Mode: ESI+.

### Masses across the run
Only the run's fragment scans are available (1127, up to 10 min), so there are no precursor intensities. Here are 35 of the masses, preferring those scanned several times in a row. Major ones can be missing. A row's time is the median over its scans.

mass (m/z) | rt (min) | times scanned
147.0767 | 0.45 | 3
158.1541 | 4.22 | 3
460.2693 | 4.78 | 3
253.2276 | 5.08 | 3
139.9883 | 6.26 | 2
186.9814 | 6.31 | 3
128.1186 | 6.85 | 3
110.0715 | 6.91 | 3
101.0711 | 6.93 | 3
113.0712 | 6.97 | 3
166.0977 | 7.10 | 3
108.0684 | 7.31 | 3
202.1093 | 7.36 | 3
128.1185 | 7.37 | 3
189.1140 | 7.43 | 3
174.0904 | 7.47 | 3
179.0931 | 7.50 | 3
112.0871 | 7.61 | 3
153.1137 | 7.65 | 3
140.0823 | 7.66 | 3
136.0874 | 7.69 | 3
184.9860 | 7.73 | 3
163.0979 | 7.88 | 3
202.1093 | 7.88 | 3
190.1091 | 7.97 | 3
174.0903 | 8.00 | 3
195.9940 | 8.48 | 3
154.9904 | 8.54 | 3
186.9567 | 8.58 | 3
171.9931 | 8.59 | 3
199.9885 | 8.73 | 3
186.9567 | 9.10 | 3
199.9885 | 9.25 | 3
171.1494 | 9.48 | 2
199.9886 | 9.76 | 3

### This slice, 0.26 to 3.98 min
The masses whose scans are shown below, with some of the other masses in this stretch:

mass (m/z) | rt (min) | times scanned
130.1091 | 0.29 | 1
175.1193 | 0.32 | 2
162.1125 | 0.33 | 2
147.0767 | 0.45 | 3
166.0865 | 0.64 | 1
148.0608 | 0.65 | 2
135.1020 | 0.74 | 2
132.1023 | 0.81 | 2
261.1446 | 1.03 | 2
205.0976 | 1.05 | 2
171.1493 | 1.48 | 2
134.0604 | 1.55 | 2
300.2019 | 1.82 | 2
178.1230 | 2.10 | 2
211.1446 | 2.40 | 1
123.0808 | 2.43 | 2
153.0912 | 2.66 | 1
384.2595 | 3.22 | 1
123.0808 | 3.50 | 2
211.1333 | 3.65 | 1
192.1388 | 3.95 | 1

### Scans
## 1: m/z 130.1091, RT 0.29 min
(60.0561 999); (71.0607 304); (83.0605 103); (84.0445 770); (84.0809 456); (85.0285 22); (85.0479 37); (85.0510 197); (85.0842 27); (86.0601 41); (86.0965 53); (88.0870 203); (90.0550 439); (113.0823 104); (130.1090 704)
Assigned ions: 113.0823 C4H9N4+, 88.0870 C3H10N3+, 71.0607 C3H7N2+. Likely formula C4H11N5 ([M+H]+, ion C4H12N5+). Confidence 0.96. Likely class: Organonitrogen compounds.
Possible structures for C4H11N5 [M+H]+ (probability):
- 1-(diaminomethylidene)-2-ethylguanidine, CCN=C(N)N=C(N)N, p=0.15
- something else, p=0.85

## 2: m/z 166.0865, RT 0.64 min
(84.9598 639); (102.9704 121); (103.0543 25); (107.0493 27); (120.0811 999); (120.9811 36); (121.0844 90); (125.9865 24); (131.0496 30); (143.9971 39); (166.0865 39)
Likely formula C9H11NO2 ([M+H]+, ion C9H12NO2+). Confidence 0.98.
Possible structures for C9H11NO2 [M+H]+ (probability):
- Phenylalanine, NC(Cc1ccccc1)C(=O)O, p=0.42
- something else, p=0.58

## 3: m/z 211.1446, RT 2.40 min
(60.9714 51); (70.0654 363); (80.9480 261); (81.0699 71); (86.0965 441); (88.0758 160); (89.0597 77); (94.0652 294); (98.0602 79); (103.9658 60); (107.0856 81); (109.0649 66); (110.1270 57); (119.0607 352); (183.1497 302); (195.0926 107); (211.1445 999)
Fragments: 183.1497 C10H19N2O+, 86.0965 C5H12N+, 70.0654 C4H8N+. Likely formula C11H18N2O2 ([M+H]+, ion C11H19N2O2+). Confidence 0.92. Likely class: Carboxylic acids and derivatives.

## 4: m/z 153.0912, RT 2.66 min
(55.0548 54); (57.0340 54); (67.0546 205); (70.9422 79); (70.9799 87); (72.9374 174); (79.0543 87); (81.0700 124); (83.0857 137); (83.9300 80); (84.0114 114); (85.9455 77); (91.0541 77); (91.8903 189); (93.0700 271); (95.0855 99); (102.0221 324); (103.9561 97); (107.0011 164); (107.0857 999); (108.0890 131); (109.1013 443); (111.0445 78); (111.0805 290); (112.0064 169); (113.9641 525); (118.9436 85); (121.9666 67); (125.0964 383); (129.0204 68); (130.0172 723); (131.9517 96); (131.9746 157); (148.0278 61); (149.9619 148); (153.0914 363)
Assigned ions: 125.0964 C8H13O+, 111.0805 C7H11O+, 109.1013 C8H13+, 107.0857 C8H11+, 93.0700 C7H9+, 67.0546 C5H7+. Composition C9H13O2+; not identified further. Confidence 0.98.

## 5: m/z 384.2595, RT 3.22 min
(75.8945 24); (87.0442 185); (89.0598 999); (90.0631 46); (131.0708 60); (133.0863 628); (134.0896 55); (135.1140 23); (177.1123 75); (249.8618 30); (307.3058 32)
Assigned ions: 133.0863 C6H13O3+, 89.0598 C4H9O2+. Likely formula C17H34O8 ([M+NH4]+, ion C17H38NO8+). Confidence 0.90. Likely class: Organooxygen compounds.
Possible structures for C17H34O8 [M+NH4]+ (probability):
- C=C(C)OCCOCCOCCOCCOCCOCCOCCO, p=0.20
- CC1(C)OCCOCCOCCOCCOCCOCCOCCO1 (in silico), p=0.15
- something else, p=0.65

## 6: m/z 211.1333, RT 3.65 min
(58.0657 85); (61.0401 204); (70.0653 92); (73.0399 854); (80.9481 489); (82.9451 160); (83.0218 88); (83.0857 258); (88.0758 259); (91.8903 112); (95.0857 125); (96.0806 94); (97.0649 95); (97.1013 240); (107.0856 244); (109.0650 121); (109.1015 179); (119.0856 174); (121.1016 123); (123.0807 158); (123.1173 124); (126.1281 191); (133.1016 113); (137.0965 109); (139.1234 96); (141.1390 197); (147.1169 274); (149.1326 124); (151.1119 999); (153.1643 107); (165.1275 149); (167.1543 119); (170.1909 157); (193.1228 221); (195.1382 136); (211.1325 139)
Likely formula C12H18O3 ([M+H]+, ion C12H19O3+). Confidence 0.92.

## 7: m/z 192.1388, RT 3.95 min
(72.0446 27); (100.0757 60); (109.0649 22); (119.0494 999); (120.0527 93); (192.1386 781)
Losses: C4H11N (diethylamine) to 119.0494. Putatively DEET (C12H17NO, [M+H]+): CCN(CC)C(=O)c1cccc(C)c1

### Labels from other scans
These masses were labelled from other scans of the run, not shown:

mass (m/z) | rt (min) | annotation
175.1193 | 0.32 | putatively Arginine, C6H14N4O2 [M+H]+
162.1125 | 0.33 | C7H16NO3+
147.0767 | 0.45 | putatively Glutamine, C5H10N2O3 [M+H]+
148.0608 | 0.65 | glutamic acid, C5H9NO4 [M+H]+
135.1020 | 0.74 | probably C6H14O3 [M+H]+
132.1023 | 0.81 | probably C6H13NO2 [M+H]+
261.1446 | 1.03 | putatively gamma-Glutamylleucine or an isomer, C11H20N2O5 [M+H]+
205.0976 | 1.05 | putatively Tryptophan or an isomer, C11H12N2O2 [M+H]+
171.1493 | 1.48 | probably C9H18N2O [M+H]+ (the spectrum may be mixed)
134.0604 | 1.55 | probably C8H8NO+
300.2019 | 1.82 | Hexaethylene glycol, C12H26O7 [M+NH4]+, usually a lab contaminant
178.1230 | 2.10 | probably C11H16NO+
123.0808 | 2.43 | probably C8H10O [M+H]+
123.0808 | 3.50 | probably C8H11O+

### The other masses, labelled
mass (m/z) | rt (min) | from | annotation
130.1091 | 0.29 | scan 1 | probably C4H11N5 [M+H]+
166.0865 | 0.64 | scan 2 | probably C9H11NO2 [M+H]+
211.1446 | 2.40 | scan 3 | probably C11H18N2O2 [M+H]+
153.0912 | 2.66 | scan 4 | C9H13O2+
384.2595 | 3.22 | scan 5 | probably C17H34O8 [M+NH4]+, in a PEG-type series, so probably a contaminant
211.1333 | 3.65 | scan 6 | probably C12H18O3 [M+H]+
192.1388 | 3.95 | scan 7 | putatively DEET, C12H17NO [M+H]+